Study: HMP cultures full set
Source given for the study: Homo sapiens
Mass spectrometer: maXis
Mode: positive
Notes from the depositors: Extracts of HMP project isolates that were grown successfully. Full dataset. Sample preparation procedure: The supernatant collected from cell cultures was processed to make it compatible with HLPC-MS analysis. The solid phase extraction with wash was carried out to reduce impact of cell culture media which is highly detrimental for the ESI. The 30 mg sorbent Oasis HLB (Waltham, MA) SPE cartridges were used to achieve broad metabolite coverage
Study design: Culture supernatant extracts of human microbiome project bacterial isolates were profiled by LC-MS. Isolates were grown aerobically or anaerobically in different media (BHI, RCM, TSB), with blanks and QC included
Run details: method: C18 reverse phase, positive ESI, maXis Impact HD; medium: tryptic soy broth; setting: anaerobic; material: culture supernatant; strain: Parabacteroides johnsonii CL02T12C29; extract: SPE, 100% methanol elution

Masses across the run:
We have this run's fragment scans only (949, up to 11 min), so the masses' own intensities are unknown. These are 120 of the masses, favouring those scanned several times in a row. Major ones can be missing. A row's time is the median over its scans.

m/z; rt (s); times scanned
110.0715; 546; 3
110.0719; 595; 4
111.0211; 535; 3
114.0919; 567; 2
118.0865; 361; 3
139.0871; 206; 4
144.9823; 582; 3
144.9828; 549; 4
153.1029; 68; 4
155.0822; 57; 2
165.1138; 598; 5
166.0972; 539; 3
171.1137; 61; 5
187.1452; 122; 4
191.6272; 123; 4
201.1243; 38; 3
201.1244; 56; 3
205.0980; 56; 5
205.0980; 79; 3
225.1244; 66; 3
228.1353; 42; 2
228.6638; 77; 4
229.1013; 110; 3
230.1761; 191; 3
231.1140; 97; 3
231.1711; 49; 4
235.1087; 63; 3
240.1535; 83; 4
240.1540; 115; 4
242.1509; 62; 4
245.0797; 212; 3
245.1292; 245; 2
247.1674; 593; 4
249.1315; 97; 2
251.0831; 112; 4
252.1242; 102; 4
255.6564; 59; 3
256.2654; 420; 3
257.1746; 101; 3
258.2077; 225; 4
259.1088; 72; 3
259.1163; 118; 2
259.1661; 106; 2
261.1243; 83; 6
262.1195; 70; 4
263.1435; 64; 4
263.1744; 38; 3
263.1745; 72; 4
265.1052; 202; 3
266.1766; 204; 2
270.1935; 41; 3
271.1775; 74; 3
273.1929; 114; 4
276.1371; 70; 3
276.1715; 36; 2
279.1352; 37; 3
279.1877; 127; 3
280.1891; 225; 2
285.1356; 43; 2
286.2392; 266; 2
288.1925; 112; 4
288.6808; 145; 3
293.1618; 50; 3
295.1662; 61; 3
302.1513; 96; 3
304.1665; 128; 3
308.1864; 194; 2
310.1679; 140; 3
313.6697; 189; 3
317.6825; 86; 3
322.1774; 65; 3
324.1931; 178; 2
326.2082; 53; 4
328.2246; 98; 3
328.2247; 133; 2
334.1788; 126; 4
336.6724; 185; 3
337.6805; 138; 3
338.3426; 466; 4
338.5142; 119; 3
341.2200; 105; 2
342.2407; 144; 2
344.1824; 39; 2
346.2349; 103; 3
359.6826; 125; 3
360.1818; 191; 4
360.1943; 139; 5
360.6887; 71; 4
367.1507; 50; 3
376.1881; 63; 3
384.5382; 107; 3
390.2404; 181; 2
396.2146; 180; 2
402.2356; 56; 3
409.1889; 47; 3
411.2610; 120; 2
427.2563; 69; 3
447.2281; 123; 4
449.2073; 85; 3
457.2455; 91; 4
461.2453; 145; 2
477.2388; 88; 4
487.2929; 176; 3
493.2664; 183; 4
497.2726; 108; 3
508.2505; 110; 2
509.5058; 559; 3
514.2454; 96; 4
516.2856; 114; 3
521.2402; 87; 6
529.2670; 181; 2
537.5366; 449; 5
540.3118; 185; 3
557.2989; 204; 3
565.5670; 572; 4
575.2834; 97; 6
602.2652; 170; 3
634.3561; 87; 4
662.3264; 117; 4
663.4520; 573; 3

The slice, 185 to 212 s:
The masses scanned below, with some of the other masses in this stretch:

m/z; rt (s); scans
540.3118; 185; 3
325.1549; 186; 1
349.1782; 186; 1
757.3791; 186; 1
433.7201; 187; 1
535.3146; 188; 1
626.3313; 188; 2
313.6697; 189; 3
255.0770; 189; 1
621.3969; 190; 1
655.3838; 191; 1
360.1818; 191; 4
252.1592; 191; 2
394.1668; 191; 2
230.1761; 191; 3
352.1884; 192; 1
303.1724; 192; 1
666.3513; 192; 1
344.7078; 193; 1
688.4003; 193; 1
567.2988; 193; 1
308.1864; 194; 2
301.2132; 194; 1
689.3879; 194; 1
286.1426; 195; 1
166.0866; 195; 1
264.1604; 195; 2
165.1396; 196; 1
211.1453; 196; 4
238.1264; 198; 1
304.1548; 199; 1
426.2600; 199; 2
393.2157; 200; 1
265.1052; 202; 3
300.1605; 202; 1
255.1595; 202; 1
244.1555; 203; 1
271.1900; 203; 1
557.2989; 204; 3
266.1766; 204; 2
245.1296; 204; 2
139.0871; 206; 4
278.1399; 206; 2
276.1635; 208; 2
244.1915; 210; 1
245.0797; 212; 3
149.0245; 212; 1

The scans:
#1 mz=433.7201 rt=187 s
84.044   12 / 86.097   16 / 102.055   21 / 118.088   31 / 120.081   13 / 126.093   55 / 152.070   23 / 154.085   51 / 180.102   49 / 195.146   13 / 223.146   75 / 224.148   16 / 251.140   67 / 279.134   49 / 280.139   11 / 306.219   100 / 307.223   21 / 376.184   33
Low-mass fragments fit 126.093 C7H12NO+, 118.088 C5H12NO2+, 102.055 C4H8NO2+, 86.097 C5H12N+, 84.044 C4H6NO+.

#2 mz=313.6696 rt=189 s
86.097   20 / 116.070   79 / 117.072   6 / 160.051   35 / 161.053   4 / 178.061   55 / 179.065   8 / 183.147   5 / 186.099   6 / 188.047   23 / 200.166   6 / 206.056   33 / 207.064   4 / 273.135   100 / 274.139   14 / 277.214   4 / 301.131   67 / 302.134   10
Low-mass fragments fit 86.097 C5H12N+.

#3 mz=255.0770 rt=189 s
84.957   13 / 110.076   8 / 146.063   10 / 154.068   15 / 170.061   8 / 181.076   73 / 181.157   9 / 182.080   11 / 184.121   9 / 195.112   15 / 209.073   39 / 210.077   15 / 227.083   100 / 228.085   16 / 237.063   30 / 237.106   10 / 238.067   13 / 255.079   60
Ion formula C14H11N2O3+; adduct and structure open. This scan alone may not settle the call.

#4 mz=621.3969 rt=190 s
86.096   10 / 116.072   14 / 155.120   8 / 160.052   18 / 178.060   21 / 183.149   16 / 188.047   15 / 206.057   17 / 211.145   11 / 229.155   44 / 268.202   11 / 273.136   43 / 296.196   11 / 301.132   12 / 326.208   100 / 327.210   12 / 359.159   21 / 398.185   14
Low-mass fragments fit 116.072 C5H10NO2+, 86.096 C5H12N+.

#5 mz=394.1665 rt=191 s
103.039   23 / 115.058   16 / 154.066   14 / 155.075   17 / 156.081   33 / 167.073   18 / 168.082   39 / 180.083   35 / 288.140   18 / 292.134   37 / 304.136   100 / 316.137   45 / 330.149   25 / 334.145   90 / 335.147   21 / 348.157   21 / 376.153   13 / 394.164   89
Tentative composition C23H24NO5+.
Annotated peaks: 103.039: C4H7O3+; 154.066: C11H8N+; 156.081: C11H10N+; 167.073: C12H9N+•; 168.082: C12H10N+; 288.140: C20H18NO+; 292.134: C19H18NO2+; 304.136: C20H18NO2+ (loss of C3H6O3); 330.149: C22H20NO2+ (loss of CH2O2 + H2O); 334.145: C21H20NO3+ (loss of C2H4O2); 394.164: C23H24NO5+ precursor

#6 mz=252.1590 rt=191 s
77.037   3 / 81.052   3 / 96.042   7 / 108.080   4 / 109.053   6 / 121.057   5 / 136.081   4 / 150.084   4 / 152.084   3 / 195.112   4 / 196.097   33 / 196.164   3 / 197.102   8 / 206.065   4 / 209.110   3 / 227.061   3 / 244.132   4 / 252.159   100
Ion formula C12H23NNaO3+; adduct and structure open. This ion alone may not settle the call.

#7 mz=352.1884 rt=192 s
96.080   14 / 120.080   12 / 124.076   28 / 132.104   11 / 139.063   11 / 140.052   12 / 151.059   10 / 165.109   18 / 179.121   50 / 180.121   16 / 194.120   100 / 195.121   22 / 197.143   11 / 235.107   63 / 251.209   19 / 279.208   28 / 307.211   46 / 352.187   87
No annotation.

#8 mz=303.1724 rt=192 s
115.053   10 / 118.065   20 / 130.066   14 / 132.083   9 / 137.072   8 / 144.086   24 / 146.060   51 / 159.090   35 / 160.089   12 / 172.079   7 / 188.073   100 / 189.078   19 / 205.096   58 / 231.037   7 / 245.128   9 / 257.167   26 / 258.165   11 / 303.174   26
Ion C17H23N2O3+, likely [M+H]+ of C17H22N2O3; structure open.

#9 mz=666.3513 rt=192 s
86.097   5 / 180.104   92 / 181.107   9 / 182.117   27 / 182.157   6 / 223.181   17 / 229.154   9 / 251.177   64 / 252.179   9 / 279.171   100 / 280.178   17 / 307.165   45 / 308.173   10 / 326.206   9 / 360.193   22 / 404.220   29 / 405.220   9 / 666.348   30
Tentative composition C35H48N5O8+.
Annotated peaks: 86.097: C5H12N+; 180.104: C10H14NO2+; 182.117: C10H16NO2+; 223.181: C13H23N2O+; 251.177: C14H23N2O2+; 279.171: C15H23N2O3+; 280.178: C13H22N5O2+; 360.193: C19H26N3O4+; 404.220: C21H30N3O5+; 666.348: C35H48N5O8+ precursor

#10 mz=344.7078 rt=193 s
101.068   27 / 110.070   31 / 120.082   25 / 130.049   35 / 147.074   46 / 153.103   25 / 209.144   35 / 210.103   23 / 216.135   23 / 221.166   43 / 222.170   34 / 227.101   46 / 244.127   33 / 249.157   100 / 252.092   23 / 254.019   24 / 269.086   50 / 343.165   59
Unknown.

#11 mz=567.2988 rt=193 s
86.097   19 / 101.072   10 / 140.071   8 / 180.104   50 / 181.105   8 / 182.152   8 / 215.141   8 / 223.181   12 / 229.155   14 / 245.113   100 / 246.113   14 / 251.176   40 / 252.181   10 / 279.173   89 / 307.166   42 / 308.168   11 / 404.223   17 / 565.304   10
Low-mass fragments fit 101.072 C4H9N2O+, 86.097 C5H12N+.

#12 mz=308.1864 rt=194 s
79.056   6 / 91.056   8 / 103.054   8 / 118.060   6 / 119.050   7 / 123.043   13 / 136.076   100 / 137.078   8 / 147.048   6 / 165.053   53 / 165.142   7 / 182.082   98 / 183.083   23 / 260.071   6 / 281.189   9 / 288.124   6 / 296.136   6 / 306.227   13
[M+H]+ of C17H25NO4; probably Tyr-C8:0, CCCCCCCC(=O)NC(Cc1ccc(O)cc1)C(=O)O or a near isomer. This scan alone may not settle the call.
Annotated peaks: 103.054: C8H7+; 119.050: C8H7O+; 136.076: C8H10NO+; 182.082: C9H12NO3+
Structure candidates for C17H25NO4 [M+H]+, most likely first: Tyr-C8:0, CCCCCCCC(=O)NC(Cc1ccc(O)cc1)C(=O)O: 38%; CCC(C)CCCC(=O)NC(Cc1ccc(O)cc1)C(=O)O (in silico): 3%; something else: 59%

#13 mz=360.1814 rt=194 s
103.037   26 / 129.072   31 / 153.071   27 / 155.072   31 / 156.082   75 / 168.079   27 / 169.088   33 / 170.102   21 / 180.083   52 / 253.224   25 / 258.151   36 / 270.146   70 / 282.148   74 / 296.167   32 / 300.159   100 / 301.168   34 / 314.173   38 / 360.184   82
Tentative composition C20H26NO5+.
Annotated peaks: 153.071: C12H9+; 155.072: C8H11O3+; 168.079: C9H12O3+•; 169.088: C12H11N+•; 258.151: C16H20NO2+; 270.146: C14H22O5+•; 282.148: C18H20NO2+ (loss of C2H6O3); 296.167: C19H22NO2+ (loss of CH2O2 + H2O); 300.159: C18H22NO3+ (loss of C2H4O2); 301.168: C18H23NO3+•; 360.184: C20H26NO5+ precursor

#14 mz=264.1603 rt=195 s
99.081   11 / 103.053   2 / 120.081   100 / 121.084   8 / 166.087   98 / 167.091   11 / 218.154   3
Putatively Phe-C6:0 (C15H21NO3, [M+H]+): CCCCCC(=O)NC(Cc1ccccc1)C(=O)O.
Annotated peaks: 99.081: C6H11O+ (*C(=O)CCCCC); 166.087: C9H12NO2+ (*NC(Cc1ccccc1)C(=O)O); 218.154: C14H20NO+ (loss of CH2O2)

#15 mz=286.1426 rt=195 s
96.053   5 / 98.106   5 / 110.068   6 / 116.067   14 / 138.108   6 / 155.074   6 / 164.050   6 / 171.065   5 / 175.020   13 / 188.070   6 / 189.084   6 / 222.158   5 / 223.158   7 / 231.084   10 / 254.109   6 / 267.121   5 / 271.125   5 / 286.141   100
Appears at about the same time as scan 14, and together they fit one molecule, C15H21NO3, as [M+H]+ there and [M+Na]+ here. That would make the ion C15H21NNaO3+.

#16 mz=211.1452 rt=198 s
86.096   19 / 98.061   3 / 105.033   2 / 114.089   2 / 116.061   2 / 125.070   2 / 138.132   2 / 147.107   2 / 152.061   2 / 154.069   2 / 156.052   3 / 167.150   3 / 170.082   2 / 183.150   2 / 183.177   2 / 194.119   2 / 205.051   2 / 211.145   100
Ion C11H19N2O2+, likely [M+H]+ of C11H18N2O2; structure open. Class: Carboxylic acids and derivatives.
Annotated peaks: 86.096: C5H12N+; 98.061: C5H8NO+; 125.070: C6H9N2O+ (loss of C5H10O); 183.150: C10H19N2O+ (loss of CO); 194.119: C11H16NO2+ (loss of NH3); 211.145: C11H19N2O2+ precursor
Structure candidates for C11H18N2O2 [M+H]+, most likely first: CCCCC1NC(=O)C2CCCN2C1=O: 7%; Cyclo(proline-leucine), CC(C)CC1NC(=O)C2CCCN2C1=O: 6%; something else: 87%

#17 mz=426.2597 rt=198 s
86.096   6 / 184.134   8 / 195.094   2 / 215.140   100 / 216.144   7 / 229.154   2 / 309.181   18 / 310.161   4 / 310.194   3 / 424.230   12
Ion C21H36N3O6+, likely [M+H]+ of C21H35N3O6; structure open.
Annotated peaks: 86.096: C5H12N+; 184.134: C10H18NO2+; 215.140: C10H19N2O3+; 309.181: C16H25N2O4+

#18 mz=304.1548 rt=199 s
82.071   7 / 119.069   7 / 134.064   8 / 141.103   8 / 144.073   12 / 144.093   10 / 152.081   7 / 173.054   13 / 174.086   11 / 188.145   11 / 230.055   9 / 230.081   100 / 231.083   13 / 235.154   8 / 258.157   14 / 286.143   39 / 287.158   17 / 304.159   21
Tentative composition C17H22NO4+.
Annotated peaks: 230.081: C13H12NO3+ (loss of C4H10O); 286.143: C17H20NO3+ (loss of H2O); 304.159: C17H22NO4+ precursor
Structure candidates for C17H21NO4 [M+H]+, most likely first: Hydromorphinol, CN1CCC23c4c5ccc(O)c4OC2C(O)CCC3(O)C1C5: 24%; COc1ccc(-c2cc(C3(O)CCOC(C)(C)C3)on2)cc1: 4%; something else: 72%

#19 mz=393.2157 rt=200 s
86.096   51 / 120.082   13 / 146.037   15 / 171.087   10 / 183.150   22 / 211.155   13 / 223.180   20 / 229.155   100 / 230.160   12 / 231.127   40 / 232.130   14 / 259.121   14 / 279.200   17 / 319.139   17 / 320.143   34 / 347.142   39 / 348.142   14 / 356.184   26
Low-mass fragments fit 86.096 C5H12N+.

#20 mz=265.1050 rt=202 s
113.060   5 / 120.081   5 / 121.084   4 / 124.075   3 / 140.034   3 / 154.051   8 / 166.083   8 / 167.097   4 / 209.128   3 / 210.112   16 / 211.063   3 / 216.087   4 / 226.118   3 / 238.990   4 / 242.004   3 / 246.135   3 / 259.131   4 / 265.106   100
Unknown.

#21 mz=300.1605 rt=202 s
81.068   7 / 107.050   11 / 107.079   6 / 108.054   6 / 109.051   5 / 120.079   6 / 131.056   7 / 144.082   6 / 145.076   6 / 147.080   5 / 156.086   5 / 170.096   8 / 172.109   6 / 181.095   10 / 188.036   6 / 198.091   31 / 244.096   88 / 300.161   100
Ion C18H22NO3+, likely [M+H]+ of C18H21NO3; structure open.
Annotated peaks: 107.050: C7H7O+; 144.082: C10H10N+; 147.080: C10H11O+; 198.091: C13H12NO+; 244.096: C14H14NO3+ (loss of C4H8); 300.161: C18H22NO3+ precursor

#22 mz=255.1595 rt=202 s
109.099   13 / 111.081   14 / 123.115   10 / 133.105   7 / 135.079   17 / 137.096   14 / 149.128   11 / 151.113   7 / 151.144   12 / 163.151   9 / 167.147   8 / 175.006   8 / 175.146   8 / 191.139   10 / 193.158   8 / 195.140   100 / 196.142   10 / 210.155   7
Ion formula C14H23O4+; adduct and structure open. Much of the strong signal is not assigned to this ion.

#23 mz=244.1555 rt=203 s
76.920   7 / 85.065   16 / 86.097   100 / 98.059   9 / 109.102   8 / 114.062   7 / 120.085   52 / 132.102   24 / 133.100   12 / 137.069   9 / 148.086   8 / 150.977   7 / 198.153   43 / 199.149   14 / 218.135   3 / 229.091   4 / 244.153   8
Ion formula C12H22NO4+; adduct and structure open. Class: Carboxylic acids and derivatives. This scan alone may not settle the call.
Annotated peaks: 85.065: C5H9O+; 86.097: C5H12N+; 109.102: C8H13+; 132.102: C6H14NO2+; 244.153: C12H22NO4+ precursor

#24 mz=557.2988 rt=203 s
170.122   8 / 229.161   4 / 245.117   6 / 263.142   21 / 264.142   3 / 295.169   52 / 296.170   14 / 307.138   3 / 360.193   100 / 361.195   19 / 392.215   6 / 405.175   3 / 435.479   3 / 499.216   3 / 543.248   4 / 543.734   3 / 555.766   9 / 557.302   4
Ion C29H41N4O7+, likely [M+H]+ of C29H40N4O7; structure open.
Annotated peaks: 245.117: C15H17O3+; 360.193: C19H26N3O4+; 392.215: C27H26N3+; 557.302: C29H41N4O7+ precursor

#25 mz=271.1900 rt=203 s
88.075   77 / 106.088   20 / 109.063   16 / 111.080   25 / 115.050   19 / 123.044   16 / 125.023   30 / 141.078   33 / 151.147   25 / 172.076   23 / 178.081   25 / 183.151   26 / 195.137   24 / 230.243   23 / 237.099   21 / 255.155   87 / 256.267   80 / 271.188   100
Low-mass fragments fit 106.088 C4H12NO2+.

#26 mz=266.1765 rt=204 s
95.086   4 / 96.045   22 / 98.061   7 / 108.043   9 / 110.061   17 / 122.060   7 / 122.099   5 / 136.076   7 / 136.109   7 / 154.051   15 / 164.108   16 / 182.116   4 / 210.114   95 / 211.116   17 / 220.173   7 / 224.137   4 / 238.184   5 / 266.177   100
Tentative composition C15H24NO3+.
Annotated peaks: 96.045: C5H6NO+; 98.061: C5H8NO+; 110.061: C6H8NO+; 122.060: C7H8NO+; 136.076: C8H10NO+; 154.051: C7H8NO3+; 164.108: C10H14NO+; 210.114: C11H16NO3+ (loss of C4H8); 266.177: C15H24NO3+ precursor

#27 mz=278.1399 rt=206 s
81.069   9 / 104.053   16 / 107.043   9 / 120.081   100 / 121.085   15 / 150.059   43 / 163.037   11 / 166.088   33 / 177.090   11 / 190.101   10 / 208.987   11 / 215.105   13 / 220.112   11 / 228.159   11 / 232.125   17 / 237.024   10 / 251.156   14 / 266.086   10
Ion C15H20NO4+, likely [M+H]+ of C15H19NO4; structure open.

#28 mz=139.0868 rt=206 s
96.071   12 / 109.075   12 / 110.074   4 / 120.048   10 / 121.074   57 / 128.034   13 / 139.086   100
Ion formula C7H11N2O+; adduct and structure open. This scan alone may not settle the call.

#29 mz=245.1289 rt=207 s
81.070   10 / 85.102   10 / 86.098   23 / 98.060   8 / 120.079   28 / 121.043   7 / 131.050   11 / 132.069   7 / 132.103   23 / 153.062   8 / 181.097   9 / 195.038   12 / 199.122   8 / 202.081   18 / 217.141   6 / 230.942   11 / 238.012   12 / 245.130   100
Ion C14H17N2O2+, likely [M+H]+ of C14H16N2O2; structure open.

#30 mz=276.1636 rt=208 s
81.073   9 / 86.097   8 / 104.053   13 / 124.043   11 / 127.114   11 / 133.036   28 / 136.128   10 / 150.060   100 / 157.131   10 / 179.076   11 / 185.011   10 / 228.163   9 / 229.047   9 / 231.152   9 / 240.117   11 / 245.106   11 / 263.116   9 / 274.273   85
[M+H]+ of C13H25NO3S; a weak lead is Met-C8:0, CCCCCCCC(=O)NC(CCSC)C(=O)O or something close to it.

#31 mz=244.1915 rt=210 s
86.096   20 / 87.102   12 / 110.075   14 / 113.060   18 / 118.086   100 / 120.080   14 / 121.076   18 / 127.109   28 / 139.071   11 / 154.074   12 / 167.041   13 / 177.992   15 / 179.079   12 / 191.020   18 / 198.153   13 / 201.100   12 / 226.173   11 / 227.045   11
Ion C13H26NO3+, likely [M+H]+ of C13H25NO3; structure open. Much of the strong signal is not assigned to this ion.

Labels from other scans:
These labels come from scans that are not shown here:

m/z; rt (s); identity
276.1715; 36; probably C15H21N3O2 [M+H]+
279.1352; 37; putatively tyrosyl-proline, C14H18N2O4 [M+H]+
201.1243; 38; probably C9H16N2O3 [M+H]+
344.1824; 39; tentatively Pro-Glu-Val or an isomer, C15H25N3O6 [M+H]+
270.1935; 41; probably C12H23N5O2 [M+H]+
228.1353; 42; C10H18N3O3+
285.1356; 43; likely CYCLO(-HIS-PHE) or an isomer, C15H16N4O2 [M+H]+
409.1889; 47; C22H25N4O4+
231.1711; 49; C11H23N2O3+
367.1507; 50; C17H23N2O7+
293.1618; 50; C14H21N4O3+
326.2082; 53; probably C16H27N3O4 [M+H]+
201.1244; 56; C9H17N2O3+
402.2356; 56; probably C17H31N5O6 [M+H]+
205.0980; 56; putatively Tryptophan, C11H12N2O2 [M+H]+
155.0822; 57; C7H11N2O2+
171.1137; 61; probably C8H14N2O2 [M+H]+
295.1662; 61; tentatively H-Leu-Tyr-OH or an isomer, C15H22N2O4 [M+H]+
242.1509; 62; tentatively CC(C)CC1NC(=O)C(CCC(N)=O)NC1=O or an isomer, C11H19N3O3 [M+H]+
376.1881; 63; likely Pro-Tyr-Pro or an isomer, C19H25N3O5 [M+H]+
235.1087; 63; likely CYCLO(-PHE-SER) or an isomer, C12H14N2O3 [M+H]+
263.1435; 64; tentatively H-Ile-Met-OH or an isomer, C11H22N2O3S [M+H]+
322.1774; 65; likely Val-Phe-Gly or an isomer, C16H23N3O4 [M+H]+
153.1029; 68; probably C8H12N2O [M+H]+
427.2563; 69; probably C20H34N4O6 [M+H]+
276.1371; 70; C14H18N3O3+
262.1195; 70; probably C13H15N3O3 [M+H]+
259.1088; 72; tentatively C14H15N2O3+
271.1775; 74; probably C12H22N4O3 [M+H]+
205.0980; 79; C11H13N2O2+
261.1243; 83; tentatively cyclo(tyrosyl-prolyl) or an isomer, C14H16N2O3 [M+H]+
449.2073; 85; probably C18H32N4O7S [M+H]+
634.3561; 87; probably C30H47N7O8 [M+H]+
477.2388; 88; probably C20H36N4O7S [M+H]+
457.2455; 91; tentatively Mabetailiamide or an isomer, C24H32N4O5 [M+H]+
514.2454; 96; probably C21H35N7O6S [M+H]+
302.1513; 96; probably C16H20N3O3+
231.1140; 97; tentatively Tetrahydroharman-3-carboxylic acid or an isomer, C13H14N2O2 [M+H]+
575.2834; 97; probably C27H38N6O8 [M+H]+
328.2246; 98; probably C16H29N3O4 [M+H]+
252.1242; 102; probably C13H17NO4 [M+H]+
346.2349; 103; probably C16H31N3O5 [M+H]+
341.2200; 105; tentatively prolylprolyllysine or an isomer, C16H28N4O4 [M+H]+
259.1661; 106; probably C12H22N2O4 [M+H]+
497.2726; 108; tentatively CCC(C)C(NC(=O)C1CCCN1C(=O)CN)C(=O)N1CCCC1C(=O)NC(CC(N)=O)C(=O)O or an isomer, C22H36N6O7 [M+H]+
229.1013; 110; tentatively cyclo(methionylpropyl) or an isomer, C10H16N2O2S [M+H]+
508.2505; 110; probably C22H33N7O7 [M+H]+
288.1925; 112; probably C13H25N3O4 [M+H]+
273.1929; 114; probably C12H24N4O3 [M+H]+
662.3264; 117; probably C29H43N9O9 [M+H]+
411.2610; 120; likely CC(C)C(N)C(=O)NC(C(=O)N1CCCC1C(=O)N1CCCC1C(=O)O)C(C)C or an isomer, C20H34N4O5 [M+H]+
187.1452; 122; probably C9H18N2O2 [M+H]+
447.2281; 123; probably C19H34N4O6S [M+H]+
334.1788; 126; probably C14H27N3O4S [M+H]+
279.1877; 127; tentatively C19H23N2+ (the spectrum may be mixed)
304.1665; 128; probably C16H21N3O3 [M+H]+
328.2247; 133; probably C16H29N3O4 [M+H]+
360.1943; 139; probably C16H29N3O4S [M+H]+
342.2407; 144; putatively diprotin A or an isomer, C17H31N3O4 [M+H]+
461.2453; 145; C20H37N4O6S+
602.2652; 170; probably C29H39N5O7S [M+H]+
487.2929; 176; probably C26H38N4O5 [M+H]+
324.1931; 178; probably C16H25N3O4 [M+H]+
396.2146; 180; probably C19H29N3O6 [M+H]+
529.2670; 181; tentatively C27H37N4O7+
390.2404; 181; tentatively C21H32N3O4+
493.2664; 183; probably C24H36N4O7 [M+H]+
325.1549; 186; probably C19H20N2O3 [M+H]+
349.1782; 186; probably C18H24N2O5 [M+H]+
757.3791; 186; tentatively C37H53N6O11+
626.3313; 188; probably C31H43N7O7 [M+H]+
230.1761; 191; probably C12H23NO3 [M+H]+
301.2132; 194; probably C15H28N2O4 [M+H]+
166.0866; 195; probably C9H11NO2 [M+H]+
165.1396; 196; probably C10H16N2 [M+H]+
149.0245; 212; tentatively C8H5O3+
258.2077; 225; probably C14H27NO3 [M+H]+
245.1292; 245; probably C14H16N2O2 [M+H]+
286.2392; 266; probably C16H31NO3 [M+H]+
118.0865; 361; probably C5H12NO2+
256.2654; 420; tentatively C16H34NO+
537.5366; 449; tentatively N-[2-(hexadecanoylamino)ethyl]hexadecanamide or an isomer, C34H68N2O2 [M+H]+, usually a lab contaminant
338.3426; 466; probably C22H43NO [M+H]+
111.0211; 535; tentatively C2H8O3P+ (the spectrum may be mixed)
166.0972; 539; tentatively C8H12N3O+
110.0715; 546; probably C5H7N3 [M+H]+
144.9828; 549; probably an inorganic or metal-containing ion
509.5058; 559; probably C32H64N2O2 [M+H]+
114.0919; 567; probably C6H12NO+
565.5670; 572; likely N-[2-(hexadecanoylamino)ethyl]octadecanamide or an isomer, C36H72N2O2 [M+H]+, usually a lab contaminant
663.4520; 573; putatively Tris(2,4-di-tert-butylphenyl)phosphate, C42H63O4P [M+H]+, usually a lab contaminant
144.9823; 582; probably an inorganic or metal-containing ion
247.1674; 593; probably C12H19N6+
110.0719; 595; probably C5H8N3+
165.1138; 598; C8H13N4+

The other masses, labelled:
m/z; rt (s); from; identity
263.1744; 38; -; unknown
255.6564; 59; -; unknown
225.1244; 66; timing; probably [M+H-NH3]+ of the molecule that gives 242.1509 (tentatively CC(C)CC1NC(=O)C(CCC(N)=O)NC1=O or an isomer)
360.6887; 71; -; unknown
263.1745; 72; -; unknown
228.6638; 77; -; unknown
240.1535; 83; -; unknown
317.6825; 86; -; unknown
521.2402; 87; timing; probably [2M+H]+ of the molecule that gives 261.1243 (tentatively cyclo(tyrosyl-prolyl) or an isomer)
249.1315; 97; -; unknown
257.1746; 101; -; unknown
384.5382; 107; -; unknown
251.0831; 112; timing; probably [M+Na]+ of the molecule that gives 229.1013 (tentatively cyclo(methionylpropyl) or an isomer)
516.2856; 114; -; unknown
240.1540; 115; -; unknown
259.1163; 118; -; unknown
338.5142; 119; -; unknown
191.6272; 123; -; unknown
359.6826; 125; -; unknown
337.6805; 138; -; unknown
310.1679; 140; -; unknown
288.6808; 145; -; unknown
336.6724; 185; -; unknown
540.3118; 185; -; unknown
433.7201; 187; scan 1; unknown
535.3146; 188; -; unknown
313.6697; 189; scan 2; unknown
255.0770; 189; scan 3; probably C14H11N2O3+
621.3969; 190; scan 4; unknown
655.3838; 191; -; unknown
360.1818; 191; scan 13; tentatively C20H26NO5+
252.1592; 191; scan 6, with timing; probably [M+Na]+ of the molecule that gives 230.1761 (C12H23NO3)
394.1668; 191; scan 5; tentatively C23H24NO5+
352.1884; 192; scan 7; unknown
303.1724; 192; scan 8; probably C17H22N2O3 [M+H]+
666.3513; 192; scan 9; tentatively C35H48N5O8+
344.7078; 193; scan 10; unknown
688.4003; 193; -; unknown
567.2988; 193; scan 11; unknown
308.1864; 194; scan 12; likely Tyr-C8:0 or an isomer, C17H25NO4 [M+H]+
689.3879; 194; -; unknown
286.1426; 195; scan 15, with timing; probably [M+Na]+ of the molecule that gives 264.1604 (putatively Phe-C6:0)
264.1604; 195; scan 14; putatively Phe-C6:0, C15H21NO3 [M+H]+
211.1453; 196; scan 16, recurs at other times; probably C11H18N2O2 [M+H]+ (perhaps background, or a peak's tail)
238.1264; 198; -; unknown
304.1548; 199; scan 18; tentatively C17H22NO4+
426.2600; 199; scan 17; probably C21H35N3O6 [M+H]+
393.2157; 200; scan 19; unknown
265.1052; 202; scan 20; unknown
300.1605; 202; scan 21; probably C18H21NO3 [M+H]+
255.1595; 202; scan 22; probably C14H23O4+ (the spectrum may be mixed)
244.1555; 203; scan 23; probably C12H22NO4+
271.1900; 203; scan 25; unknown
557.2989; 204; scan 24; probably C29H40N4O7 [M+H]+
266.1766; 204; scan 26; tentatively C15H24NO3+
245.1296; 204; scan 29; probably C14H16N2O2 [M+H]+
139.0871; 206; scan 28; probably C7H11N2O+
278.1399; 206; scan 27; probably C15H19NO4 [M+H]+
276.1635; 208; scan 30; tentatively Met-C8:0 or an isomer, C13H25NO3S [M+H]+
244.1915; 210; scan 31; probably C13H25NO3 [M+H]+ (the spectrum may be mixed)
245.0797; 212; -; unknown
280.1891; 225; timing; probably [M+Na]+ of the molecule that gives 258.2077 (C14H27NO3)

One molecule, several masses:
- At 62 s, 2 masses probably come from one molecule, tentatively CC(C)CC1NC(=O)C(CCC(N)=O)NC1=O or an isomer (C11H19N3O3): 242.1509 [M+H]+ and 225.1244 [M+H-NH3]+.
- At 83 s, 2 masses probably come from one molecule, tentatively cyclo(tyrosyl-prolyl) or an isomer (C14H16N2O3): 261.1243 [M+H]+ and 521.2402 [2M+H]+.
- At 110 s, 2 masses probably come from one molecule, tentatively cyclo(methionylpropyl) or an isomer (C10H16N2O2S): 229.1013 [M+H]+ and 251.0831 [M+Na]+.
- At 191 s, 2 masses probably come from one molecule, C12H23NO3: 230.1761 [M+H]+ and 252.1592 [M+Na]+.
- At 195 s, 2 masses probably come from one molecule, putatively Phe-C6:0 (C15H21NO3): 264.1604 [M+H]+ and 286.1426 [M+Na]+.
- At 225 s, 2 masses probably come from one molecule, C14H27NO3: 258.2077 [M+H]+ and 280.1891 [M+Na]+.